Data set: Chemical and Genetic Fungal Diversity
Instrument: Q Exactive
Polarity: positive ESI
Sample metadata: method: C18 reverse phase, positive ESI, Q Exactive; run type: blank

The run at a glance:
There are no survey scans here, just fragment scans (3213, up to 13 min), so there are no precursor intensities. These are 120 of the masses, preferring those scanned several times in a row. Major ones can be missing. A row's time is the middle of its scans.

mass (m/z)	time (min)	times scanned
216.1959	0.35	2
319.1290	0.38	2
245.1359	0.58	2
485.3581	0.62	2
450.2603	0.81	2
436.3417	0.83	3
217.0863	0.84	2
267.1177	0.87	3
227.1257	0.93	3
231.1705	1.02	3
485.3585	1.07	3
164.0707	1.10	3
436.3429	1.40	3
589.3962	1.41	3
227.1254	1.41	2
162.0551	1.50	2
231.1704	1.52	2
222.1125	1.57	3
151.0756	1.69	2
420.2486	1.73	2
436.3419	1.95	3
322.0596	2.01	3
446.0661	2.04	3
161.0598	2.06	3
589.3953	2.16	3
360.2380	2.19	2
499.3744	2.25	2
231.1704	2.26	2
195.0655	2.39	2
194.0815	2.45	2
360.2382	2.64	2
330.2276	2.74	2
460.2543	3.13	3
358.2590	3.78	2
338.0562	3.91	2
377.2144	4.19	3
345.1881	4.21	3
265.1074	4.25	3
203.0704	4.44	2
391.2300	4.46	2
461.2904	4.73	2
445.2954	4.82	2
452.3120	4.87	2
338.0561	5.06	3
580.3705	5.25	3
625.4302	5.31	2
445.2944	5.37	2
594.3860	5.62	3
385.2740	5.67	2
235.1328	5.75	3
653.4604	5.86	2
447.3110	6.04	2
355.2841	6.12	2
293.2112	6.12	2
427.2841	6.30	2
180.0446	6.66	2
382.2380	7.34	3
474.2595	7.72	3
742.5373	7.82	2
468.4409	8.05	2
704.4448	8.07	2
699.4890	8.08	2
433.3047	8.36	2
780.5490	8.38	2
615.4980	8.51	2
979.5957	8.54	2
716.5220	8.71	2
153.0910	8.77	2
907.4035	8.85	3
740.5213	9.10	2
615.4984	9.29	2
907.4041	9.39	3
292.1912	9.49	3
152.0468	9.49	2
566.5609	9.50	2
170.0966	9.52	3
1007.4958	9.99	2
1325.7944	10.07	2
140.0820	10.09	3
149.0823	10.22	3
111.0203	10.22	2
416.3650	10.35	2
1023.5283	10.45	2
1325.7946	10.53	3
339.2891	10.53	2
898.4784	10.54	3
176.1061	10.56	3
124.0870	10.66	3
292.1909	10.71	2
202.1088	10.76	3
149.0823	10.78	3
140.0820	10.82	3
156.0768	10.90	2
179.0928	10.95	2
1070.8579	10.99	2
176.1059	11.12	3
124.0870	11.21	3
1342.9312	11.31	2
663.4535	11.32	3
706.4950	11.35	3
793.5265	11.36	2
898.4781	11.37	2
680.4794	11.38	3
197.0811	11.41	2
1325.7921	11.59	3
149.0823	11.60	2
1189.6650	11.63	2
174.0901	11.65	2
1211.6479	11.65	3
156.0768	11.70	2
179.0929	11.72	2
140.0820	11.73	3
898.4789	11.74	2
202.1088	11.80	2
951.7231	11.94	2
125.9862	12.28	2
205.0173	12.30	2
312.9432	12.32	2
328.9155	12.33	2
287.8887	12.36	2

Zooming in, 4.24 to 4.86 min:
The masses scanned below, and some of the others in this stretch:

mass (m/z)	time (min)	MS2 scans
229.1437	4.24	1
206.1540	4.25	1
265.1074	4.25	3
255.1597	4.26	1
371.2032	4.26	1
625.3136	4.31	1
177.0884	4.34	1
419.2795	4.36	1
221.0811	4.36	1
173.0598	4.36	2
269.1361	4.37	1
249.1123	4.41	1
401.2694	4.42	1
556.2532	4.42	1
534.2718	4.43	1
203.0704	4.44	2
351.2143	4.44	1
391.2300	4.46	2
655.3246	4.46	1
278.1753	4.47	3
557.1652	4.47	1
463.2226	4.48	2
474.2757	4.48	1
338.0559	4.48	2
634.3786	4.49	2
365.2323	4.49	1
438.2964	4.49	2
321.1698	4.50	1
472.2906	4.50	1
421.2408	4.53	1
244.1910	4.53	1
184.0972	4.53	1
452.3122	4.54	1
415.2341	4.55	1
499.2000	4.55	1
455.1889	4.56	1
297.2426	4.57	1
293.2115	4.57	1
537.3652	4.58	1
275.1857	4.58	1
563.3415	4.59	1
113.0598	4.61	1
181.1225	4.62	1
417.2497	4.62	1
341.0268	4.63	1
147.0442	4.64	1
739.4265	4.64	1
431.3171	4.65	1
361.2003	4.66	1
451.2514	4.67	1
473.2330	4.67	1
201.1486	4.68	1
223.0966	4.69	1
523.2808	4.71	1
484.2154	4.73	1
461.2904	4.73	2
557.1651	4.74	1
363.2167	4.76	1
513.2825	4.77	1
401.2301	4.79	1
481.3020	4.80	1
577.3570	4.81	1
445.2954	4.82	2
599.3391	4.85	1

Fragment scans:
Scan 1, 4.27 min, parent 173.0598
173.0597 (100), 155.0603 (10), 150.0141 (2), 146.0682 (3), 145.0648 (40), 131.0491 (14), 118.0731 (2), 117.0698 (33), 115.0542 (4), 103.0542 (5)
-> Composition C11H9O2+; not identified further.
Peak assignments:
103.0542 C8H7+
115.0542 C9H7+
117.0698 C9H9+
131.0491 C9H7O+
145.0648 C10H9O+
173.0597 C11H9O2+ precursor

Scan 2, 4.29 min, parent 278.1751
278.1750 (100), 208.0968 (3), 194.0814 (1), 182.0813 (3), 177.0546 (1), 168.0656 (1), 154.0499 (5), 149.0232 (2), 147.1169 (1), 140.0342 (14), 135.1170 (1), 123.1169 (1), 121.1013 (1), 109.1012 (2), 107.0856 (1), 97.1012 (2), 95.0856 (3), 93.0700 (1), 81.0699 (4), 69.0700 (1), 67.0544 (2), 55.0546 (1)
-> Ion C16H24NO3+, likely [M+H]+ of C16H23NO3; structure open.
Peak assignments:
55.0546 C4H7+
67.0544 C5H7+
69.0700 C5H9+
81.0699 C6H9+
93.0700 C7H9+
95.0856 C7H11+
97.1012 C7H13+
107.0856 C8H11+
109.1012 C8H13+
121.1013 C9H13+
123.1169 C9H15+
135.1170 C10H15+
140.0342 C6H6NO3+
147.1169 C11H15+
149.0232 C8H5O3+
154.0499 C7H8NO3+
168.0656 C8H10NO3+
177.0546 C10H9O3+
182.0813 C9H12NO3+
194.0814 C10H12NO3+
208.0968 C11H14NO3+
278.1750 C16H24NO3+ precursor
Ranked candidates for C16H23NO3 [M+H]+:
Cordypyridone B, C=CC1(C)CC(C)CC(C)C1c1c(O)ccn(O)c1=O 0.33
CC1CC(C)C2c3c(ccn(O)c3=O)OC(C)C2(C)C1 0.16
C=CCC1CC(C)CC(C)C1c1c(O)ccn(O)c1=O 0.12
Hypocrellutin A, CC1CC(C)C2c3c(ccn(O)c3=O)OC(C)(C1)C2C 0.10
not listed 0.29

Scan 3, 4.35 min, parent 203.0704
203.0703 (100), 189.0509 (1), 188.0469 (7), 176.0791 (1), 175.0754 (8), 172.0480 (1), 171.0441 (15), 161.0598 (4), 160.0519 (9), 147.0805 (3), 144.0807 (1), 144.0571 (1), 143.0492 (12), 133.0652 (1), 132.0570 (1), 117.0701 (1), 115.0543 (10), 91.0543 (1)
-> Composition C12H11O3+; not identified further.
Peak assignments:
91.0543 C7H7+
115.0543 C9H7+
117.0701 C9H9+
133.0652 C9H9O+
143.0492 C10H7O+
147.0805 C10H11O+
160.0519 C10H8O2+•
161.0598 C10H9O2+
171.0441 C11H7O2+
175.0754 C11H11O2+
188.0469 C11H8O3+•
203.0703 C12H11O3+ precursor

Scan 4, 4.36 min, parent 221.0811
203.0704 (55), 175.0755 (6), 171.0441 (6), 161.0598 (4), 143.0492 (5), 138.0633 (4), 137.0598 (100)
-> Composition C12H13O4+; not identified further.
Peak assignments:
137.0598 C8H9O2+
143.0492 C10H7O+
161.0598 C10H9O2+
171.0441 C11H7O2+
175.0755 C11H11O2+
203.0704 C12H11O3+

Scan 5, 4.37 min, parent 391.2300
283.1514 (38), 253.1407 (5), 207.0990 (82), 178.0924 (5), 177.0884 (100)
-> [M+H]+, C15H30N6O6, COCN(COC)c1nc(N(COC)COC)nc(N(COC)COC)n1, Hexa(methoxymethyl)melamine [level 2] No standard was run, so an isomer is possible.
Peak assignments:
177.0884 C7H9N6+
207.0990 C8H11N6O+

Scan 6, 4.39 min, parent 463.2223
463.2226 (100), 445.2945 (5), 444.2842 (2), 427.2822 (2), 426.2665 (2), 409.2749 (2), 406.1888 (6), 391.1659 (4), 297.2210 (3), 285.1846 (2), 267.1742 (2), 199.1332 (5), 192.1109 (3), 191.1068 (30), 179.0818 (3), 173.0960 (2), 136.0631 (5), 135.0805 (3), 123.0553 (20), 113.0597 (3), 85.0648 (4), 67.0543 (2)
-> Ion C27H31N2O5+, likely [M]+ of C27H31N2O5; structure open. Likely class: Benzene and substituted derivatives.
Peak assignments:
67.0543 C5H7+
85.0648 C5H9O+
113.0597 C6H9O2+
123.0553 C6H7N2O+
135.0805 C9H11O+
136.0631 C7H8N2O+•
173.0960 C12H13O+
179.0818 C9H11N2O2+
191.1068 C12H15O2+
199.1332 C11H19O3+
267.1742 C19H23O+
285.1846 C19H25O2+
391.1659 C23H23N2O4+
406.1888 C24H26N2O4+•
463.2226 C27H31N2O5+ precursor
Ranked candidates for C27H31N2O5 [M]+:
CC(C)(c1ccc(OCC(O)C[n+]2cccc(C(N)=O)c2)cc1)c1ccc(OCC2CO2)cc1 (in silico) 0.13
not listed 0.87

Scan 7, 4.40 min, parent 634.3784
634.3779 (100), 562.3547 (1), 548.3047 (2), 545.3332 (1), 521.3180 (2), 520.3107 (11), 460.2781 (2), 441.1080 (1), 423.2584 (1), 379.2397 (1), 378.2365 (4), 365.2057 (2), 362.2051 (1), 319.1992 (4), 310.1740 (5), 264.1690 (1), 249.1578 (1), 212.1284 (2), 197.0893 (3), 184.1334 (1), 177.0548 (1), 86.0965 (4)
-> Ion C30H53N5NaO8+, likely [M+Na]+ of C30H53N5O8; structure open.
Peak assignments:
86.0965 C5H12N+
177.0548 C10H9O3+
184.1334 C10H18NO2+
197.0893 C7H14N2NaO3+
212.1284 C11H18NO3+
249.1578 C12H22N2NaO2+
264.1690 C12H23N3NaO2+
310.1740 C13H25N3NaO4+
319.1992 C16H28N2NaO3+
362.2051 C17H29N3NaO4+
365.2057 C17H30N2NaO5+
378.2365 C18H33N3NaO4+
423.2584 C19H36N4NaO5+
520.3107 C24H43N5NaO6+
521.3180 C24H44N5NaO6+•
548.3047 C25H43N5NaO7+
634.3779 C30H53N5NaO8+ precursor

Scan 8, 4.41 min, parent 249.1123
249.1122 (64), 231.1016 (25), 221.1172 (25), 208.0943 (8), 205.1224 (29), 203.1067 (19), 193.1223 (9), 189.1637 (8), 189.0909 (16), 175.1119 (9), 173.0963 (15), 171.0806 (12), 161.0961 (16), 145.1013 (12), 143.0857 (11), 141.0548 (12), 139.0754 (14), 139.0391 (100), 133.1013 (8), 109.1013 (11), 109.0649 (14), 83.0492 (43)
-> Composition C14H17O4+; not identified further.
Peak assignments:
83.0492 C5H7O+
109.0649 C7H9O+
109.1013 C8H13+
133.1013 C10H13+
139.0391 C7H7O3+
139.0754 C8H11O2+
141.0548 C7H9O3+
143.0857 C11H11+
145.1013 C11H13+
161.0961 C11H13O+
171.0806 C12H11O+
173.0963 C12H13O+
175.1119 C12H15O+
189.0909 C12H13O2+
193.1223 C12H17O2+
203.1067 C13H15O2+
205.1224 C13H17O2+
221.1172 C13H17O3+
231.1016 C14H15O3+
249.1122 C14H17O4+ precursor

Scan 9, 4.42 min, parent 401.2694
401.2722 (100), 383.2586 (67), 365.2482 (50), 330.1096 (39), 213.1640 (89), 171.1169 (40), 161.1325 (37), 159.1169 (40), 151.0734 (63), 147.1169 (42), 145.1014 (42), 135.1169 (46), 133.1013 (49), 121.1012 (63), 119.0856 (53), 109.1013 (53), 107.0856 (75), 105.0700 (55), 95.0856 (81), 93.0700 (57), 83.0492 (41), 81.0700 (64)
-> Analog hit: terpestacin | CC1=CCC2(C)C(=O)C(=O)C(=C(C)CO)C2CCC(C)C(O)CCC(C)=CCC1 | [M+H]+ | delta -2.0157 | -H2. That gives C25H36O4 ([M+H]+). The link is tentative.
Peak assignments:
81.0700 C6H9+
93.0700 C7H9+
95.0856 C7H11+
105.0700 C8H9+
107.0856 C8H11+
109.1013 C8H13+
119.0856 C9H11+
121.1012 C9H13+
133.1013 C10H13+
135.1169 C10H15+
145.1014 C11H13+
147.1169 C11H15+
159.1169 C12H15+
161.1325 C12H17+
171.1169 C13H15+
365.2482 C25H33O2+
383.2586 C25H35O3+
401.2722 C25H37O4+ precursor

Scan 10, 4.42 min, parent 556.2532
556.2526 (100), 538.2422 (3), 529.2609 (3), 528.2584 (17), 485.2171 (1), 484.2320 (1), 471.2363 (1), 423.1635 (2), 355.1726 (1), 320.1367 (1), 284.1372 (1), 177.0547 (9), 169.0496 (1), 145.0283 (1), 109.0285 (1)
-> Ion C29H35N5NaO5+, likely [M+Na]+ of C29H35N5O5; structure open. Likely class: Carboxylic acids and derivatives. A better scan would help confirm this.
Peak assignments:
109.0285 C6H5O2+
145.0283 C9H5O2+
169.0496 C8H9O4+
177.0547 C10H9O3+
284.1372 C14H19N3NaO2+
423.1635 C20H24N4NaO5+
471.2363 C26H32N4NaO3+
484.2320 C26H31N5NaO3+
528.2584 C28H35N5NaO4+
538.2422 C29H33N5NaO4+
556.2526 C29H35N5NaO5+ precursor

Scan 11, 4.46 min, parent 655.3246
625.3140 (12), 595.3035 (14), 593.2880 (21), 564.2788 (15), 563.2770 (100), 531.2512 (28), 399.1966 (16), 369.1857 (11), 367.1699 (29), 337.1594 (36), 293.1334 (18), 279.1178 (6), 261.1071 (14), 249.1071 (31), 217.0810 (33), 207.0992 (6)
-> Mass differences fit CH2O to 625.3140, C2H4O2 to 595.3035. Formula: undetermined. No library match.

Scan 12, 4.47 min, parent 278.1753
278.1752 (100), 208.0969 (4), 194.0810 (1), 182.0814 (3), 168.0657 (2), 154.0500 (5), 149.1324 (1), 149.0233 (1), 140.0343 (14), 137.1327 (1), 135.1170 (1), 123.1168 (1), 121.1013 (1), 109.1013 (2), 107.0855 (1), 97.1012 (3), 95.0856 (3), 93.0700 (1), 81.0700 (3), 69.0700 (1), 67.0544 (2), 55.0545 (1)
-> Ion C16H24NO3+, likely [M+H]+ of C16H23NO3; structure open.
Peak assignments:
55.0545 C4H7+
67.0544 C5H7+
69.0700 C5H9+
81.0700 C6H9+
93.0700 C7H9+
95.0856 C7H11+
97.1012 C7H13+
107.0855 C8H11+
109.1013 C8H13+
121.1013 C9H13+
123.1168 C9H15+
135.1170 C10H15+
137.1327 C10H17+
140.0343 C6H6NO3+
149.0233 C8H5O3+
149.1324 C11H17+
154.0500 C7H8NO3+
168.0657 C8H10NO3+
182.0814 C9H12NO3+
194.0810 C10H12NO3+
208.0969 C11H14NO3+
278.1752 C16H24NO3+ precursor
Ranked candidates for C16H23NO3 [M+H]+:
Cordypyridone B, C=CC1(C)CC(C)CC(C)C1c1c(O)ccn(O)c1=O 0.33
CC1CC(C)C2c3c(ccn(O)c3=O)OC(C)C2(C)C1 0.16
C=CCC1CC(C)CC(C)C1c1c(O)ccn(O)c1=O 0.12
Hypocrellutin A, CC1CC(C)C2c3c(ccn(O)c3=O)OC(C)(C1)C2C 0.10
not listed 0.29

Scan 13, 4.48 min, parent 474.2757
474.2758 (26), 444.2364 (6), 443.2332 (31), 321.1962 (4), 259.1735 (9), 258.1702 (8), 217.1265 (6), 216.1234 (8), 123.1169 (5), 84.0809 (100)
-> Tentative composition C29H36N3O3+.
Peak assignments:
84.0809 C5H10N+
123.1169 C9H15+
321.1962 C21H25N2O+
443.2332 C28H31N2O3+
474.2758 C29H36N3O3+ precursor

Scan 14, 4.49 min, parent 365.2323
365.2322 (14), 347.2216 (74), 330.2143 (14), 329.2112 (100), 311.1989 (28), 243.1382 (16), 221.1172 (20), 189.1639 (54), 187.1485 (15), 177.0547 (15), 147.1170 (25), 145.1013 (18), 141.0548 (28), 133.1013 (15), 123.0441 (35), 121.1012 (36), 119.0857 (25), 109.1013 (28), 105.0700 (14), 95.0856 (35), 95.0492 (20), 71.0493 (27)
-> Composition C21H33O5+; not identified further.
Peak assignments:
71.0493 C4H7O+
95.0492 C6H7O+
95.0856 C7H11+
105.0700 C8H9+
109.1013 C8H13+
119.0857 C9H11+
121.1012 C9H13+
123.0441 C7H7O2+
133.1013 C10H13+
141.0548 C7H9O3+
145.1013 C11H13+
147.1170 C11H15+
177.0547 C10H9O3+
187.1485 C14H19+
189.1639 C14H21+
221.1172 C13H17O3+
329.2112 C21H29O3+
347.2216 C21H31O4+
365.2322 C21H33O5+ precursor

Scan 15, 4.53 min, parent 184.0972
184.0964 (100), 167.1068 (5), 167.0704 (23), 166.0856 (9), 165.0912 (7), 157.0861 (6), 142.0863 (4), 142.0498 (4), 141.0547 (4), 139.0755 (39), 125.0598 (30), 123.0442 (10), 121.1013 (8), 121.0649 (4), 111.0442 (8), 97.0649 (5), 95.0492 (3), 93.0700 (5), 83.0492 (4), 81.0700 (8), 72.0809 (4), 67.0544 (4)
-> Composition C9H14NO3+; not identified further.
Peak assignments:
67.0544 C5H7+
72.0809 C4H10N+
81.0700 C6H9+
83.0492 C5H7O+
93.0700 C7H9+
95.0492 C6H7O+
97.0649 C6H9O+
111.0442 C6H7O2+
121.0649 C8H9O+
123.0442 C7H7O2+
125.0598 C7H9O2+
139.0755 C8H11O2+
141.0547 C7H9O3+
142.0498 C6H8NO3+
142.0863 C7H12NO2+
157.0861 C8H13O3+
166.0856 C9H12NO2+
167.0704 C9H11O3+
184.0964 C9H14NO3+ precursor

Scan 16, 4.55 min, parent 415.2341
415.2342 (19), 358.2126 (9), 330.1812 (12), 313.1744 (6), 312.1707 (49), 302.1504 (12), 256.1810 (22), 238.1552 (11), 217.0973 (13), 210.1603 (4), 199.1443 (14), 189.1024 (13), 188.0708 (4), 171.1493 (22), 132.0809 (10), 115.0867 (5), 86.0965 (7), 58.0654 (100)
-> C22H30N4O4, seen as [M+H]+. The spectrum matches Tentoxin, CC(C)CC1NC(=O)C(C)N(C)C(=O)CNC(=O)C(=Cc2ccccc2)N(C)C1=O (MSI level 2). No standard was run, so an isomer is possible.
Peak assignments:
58.0654 C3H8N+
86.0965 C5H12N+
115.0867 C5H11N2O+
132.0809 C9H10N+
171.1493 C9H19N2O+
188.0708 C11H10NO2+
189.1024 C11H13N2O+
199.1443 C10H19N2O2+
210.1603 C11H20N3O+
217.0973 C12H13N2O2+
238.1552 C12H20N3O2+
256.1810 C16H22N3+
302.1504 C16H20N3O3+
312.1707 C18H22N3O2+
330.1812 C18H24N3O3+
358.2126 C20H28N3O3+
415.2342 C22H31N4O4+ precursor

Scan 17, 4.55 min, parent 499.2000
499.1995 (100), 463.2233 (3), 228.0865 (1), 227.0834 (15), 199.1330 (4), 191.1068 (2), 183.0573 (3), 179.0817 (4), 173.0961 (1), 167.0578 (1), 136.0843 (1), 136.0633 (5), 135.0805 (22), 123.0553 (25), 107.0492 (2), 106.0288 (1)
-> Mass differences fit HCl to 463.2233. Small ions: 135.0805 C9H11O+, 123.0553 C6H7N2O+, 107.0492 C7H7O+. Formula: undetermined. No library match.

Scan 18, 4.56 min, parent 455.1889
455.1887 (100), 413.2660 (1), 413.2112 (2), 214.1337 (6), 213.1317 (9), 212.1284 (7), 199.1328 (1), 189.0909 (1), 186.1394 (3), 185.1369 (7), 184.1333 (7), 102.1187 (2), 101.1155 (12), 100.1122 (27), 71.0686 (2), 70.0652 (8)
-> Small ions: 100.1122 C6H14N+, 70.0652 C4H8N+. Often a marker: 70.0652 (proline immonium); isomers are possible. Formula: undetermined. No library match.

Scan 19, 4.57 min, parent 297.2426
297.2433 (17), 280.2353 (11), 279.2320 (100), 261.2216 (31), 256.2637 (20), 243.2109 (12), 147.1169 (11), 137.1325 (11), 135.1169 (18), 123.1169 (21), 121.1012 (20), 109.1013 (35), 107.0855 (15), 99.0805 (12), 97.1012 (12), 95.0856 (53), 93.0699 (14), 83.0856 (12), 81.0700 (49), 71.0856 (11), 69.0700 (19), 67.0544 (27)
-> Composition C18H33O3+; not identified further.
Peak assignments:
67.0544 C5H7+
69.0700 C5H9+
71.0856 C5H11+
81.0700 C6H9+
83.0856 C6H11+
93.0699 C7H9+
95.0856 C7H11+
97.1012 C7H13+
99.0805 C6H11O+
107.0855 C8H11+
109.1013 C8H13+
121.1012 C9H13+
123.1169 C9H15+
135.1169 C10H15+
137.1325 C10H17+
147.1169 C11H15+
243.2109 C18H27+
261.2216 C18H29O+
279.2320 C18H31O2+
297.2433 C18H33O3+ precursor

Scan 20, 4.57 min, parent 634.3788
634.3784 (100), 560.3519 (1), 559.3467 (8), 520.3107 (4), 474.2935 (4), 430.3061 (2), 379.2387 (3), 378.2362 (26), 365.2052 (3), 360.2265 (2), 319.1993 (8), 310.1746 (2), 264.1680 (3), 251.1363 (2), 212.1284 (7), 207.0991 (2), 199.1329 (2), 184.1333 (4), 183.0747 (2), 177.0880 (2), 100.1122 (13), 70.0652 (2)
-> Ion C30H53N5NaO8+, likely [M+Na]+ of C30H53N5O8; structure open.
Peak assignments:
70.0652 C4H8N+
100.1122 C6H14N+
183.0747 C6H12N2NaO3+
184.1333 C10H18NO2+
199.1329 C11H19O3+
207.0991 C10H16NaO3+
212.1284 C11H18NO3+
251.1363 C11H20N2NaO3+
264.1680 C12H23N3NaO2+
310.1746 C13H25N3NaO4+
319.1993 C16H28N2NaO3+
360.2265 C18H31N3NaO3+
365.2052 C17H30N2NaO5+
430.3061 C25H40N3O3+
520.3107 C24H43N5NaO6+
559.3467 C28H48N4NaO6+
634.3784 C30H53N5NaO8+ precursor

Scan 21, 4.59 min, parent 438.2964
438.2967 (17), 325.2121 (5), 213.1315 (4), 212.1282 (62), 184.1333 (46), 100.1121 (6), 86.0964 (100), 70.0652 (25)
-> Ion C23H40N3O5+, likely [M+H]+ of C23H39N3O5; structure open.
Peak assignments:
70.0652 C4H8N+
86.0964 C5H12N+
100.1121 C6H14N+
184.1333 C10H18NO2+
212.1282 C11H18NO3+
325.2121 C17H29N2O4+
438.2967 C23H40N3O5+ precursor

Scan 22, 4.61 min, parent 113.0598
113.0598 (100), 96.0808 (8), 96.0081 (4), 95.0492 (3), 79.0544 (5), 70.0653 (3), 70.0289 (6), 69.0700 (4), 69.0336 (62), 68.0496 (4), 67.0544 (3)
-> Composition C6H9O2+; not identified further. Possibly formed in the source.
Peak assignments:
67.0544 C5H7+
69.0336 C4H5O+
69.0700 C5H9+
95.0492 C6H7O+
113.0598 C6H9O2+ precursor

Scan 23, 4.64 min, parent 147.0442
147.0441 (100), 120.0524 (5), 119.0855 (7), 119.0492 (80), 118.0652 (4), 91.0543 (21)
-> Composition C9H7O2+; not identified further.
Peak assignments:
91.0543 C7H7+
119.0492 C8H7O+
147.0441 C9H7O2+ precursor

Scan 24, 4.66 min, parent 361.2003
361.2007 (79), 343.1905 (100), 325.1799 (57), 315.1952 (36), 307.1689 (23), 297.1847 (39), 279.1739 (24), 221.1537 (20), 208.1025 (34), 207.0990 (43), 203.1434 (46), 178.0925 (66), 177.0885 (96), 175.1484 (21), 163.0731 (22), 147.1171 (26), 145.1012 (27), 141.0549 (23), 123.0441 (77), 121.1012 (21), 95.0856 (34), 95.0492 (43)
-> Ion C21H29O5+, likely [M+H]+ of C21H28O5; structure open.
Peak assignments:
95.0492 C6H7O+
95.0856 C7H11+
121.1012 C9H13+
123.0441 C7H7O2+
141.0549 C7H9O3+
145.1012 C11H13+
147.1171 C11H15+
175.1484 C13H19+
203.1434 C14H19O+
221.1537 C14H21O2+
279.1739 C20H23O+
297.1847 C20H25O2+
307.1689 C21H23O2+
315.1952 C20H27O3+
325.1799 C21H25O3+
343.1905 C21H27O4+
361.2007 C21H29O5+ precursor

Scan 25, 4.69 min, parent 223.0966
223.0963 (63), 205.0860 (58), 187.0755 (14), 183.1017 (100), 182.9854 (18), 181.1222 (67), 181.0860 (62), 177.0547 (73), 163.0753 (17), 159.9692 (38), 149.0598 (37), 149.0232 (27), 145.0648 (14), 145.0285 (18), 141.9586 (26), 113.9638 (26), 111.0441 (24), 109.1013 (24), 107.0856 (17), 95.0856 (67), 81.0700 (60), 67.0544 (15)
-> Composition C12H15O4+; not identified further.
Peak assignments:
67.0544 C5H7+
81.0700 C6H9+
95.0856 C7H11+
107.0856 C8H11+
109.1013 C8H13+
111.0441 C6H7O2+
145.0285 C9H5O2+
145.0648 C10H9O+
149.0232 C8H5O3+
149.0598 C9H9O2+
163.0753 C10H11O2+
177.0547 C10H9O3+
181.0860 C10H13O3+
187.0755 C12H11O2+
205.0860 C12H13O3+
223.0963 C12H15O4+ precursor

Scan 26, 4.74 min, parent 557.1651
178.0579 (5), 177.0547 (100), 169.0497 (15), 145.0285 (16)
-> Composition C28H29O12+; not identified further.
Peak assignments:
145.0285 C9H5O2+
169.0497 C8H9O4+
177.0547 C10H9O3+

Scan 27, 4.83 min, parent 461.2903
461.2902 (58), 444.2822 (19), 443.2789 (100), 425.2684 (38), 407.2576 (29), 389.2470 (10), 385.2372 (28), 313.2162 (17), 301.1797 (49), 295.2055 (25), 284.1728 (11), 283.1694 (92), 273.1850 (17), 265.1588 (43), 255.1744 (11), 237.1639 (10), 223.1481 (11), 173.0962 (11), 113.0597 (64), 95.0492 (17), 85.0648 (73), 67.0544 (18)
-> Composition C27H41O6+; not identified further.
Peak assignments:
67.0544 C5H7+
85.0648 C5H9O+
95.0492 C6H7O+
113.0597 C6H9O2+
173.0962 C12H13O+
223.1481 C17H19+
237.1639 C18H21+
255.1744 C18H23O+
273.1850 C18H25O2+
283.1694 C19H23O2+
295.2055 C21H27O+
301.1797 C19H25O3+
313.2162 C21H29O2+
385.2372 C24H33O4+
389.2470 C27H33O2+
407.2576 C27H35O3+
425.2684 C27H37O4+
443.2789 C27H39O5+
461.2902 C27H41O6+ precursor

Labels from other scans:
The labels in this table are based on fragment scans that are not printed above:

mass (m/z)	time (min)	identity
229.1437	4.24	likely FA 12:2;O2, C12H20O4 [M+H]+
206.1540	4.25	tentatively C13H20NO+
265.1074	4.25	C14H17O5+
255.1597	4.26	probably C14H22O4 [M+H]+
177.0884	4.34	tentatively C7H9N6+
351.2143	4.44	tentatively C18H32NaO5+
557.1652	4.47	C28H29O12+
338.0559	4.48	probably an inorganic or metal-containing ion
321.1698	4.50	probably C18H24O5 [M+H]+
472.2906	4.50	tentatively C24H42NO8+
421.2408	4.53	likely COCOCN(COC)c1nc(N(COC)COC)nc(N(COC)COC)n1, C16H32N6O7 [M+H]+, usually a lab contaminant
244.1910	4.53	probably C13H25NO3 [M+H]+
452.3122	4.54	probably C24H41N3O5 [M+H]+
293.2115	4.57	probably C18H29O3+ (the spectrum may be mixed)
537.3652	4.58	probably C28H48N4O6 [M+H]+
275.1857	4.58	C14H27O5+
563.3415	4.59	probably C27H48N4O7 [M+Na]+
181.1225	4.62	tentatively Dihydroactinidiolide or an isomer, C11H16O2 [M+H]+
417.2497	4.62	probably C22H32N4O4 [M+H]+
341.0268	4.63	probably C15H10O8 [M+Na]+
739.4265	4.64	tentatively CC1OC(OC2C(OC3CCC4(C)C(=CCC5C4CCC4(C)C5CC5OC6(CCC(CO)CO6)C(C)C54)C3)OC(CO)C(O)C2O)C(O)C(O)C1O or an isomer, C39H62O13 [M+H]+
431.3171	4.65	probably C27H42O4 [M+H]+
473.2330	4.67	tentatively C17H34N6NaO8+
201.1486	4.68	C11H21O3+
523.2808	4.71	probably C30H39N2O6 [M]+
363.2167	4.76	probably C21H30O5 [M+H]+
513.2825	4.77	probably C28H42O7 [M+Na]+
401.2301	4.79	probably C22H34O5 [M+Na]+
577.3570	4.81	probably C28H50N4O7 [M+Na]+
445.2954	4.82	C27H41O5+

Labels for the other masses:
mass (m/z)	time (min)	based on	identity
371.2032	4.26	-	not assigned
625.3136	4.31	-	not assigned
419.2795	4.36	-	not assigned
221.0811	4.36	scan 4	C12H13O4+
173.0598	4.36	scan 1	C11H9O2+
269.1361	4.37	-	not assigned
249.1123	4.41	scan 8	C14H17O4+
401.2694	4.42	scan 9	probably C25H36O4 [M+H]+
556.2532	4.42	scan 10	probably C29H35N5O5 [M+Na]+
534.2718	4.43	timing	probably [M+H]+ of the molecule that gives 556.2532 (C29H35N5O5)
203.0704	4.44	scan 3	C12H11O3+
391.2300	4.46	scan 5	putatively Hexa(methoxymethyl)melamine, C15H30N6O6 [M+H]+, usually a lab contaminant
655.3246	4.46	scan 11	not assigned
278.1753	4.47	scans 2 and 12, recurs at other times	probably C16H23NO3 [M+H]+ (perhaps background, or a peak's tail)
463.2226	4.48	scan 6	probably C27H31N2O5 [M]+
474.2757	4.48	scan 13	tentatively C29H36N3O3+
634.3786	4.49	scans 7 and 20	probably C30H53N5O8 [M+Na]+
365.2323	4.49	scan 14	C21H33O5+
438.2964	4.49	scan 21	probably C23H39N3O5 [M+H]+
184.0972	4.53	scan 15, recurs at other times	C9H14NO3+ (perhaps background, or a peak's tail)
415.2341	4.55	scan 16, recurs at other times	putatively Tentoxin or an isomer, C22H30N4O4 [M+H]+ (perhaps background, or a peak's tail)
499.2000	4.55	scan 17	not assigned
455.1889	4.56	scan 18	not assigned
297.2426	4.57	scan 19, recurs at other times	C18H33O3+ (perhaps background, or a peak's tail)
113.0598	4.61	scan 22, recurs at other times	C6H9O2+ (perhaps background, or a peak's tail)
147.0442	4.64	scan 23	C9H7O2+
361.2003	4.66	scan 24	probably C21H28O5 [M+H]+
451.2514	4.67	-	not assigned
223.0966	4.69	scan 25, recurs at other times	C12H15O4+ (perhaps background, or a peak's tail)
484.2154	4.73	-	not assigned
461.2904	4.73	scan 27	C27H41O6+
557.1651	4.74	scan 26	C28H29O12+
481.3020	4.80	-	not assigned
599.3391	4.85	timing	probably [M+2Na-H]+ of the molecule that gives 577.3570 (C28H50N4O7)

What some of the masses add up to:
- At 4.42 min, 2 masses probably come from one molecule, C29H35N5O5: 556.2532 [M+Na]+ and 534.2718 [M+H]+.
- At 4.81 min, 2 masses probably come from one molecule, C28H50N4O7: 577.3570 [M+Na]+ and 599.3391 [M+2Na-H]+.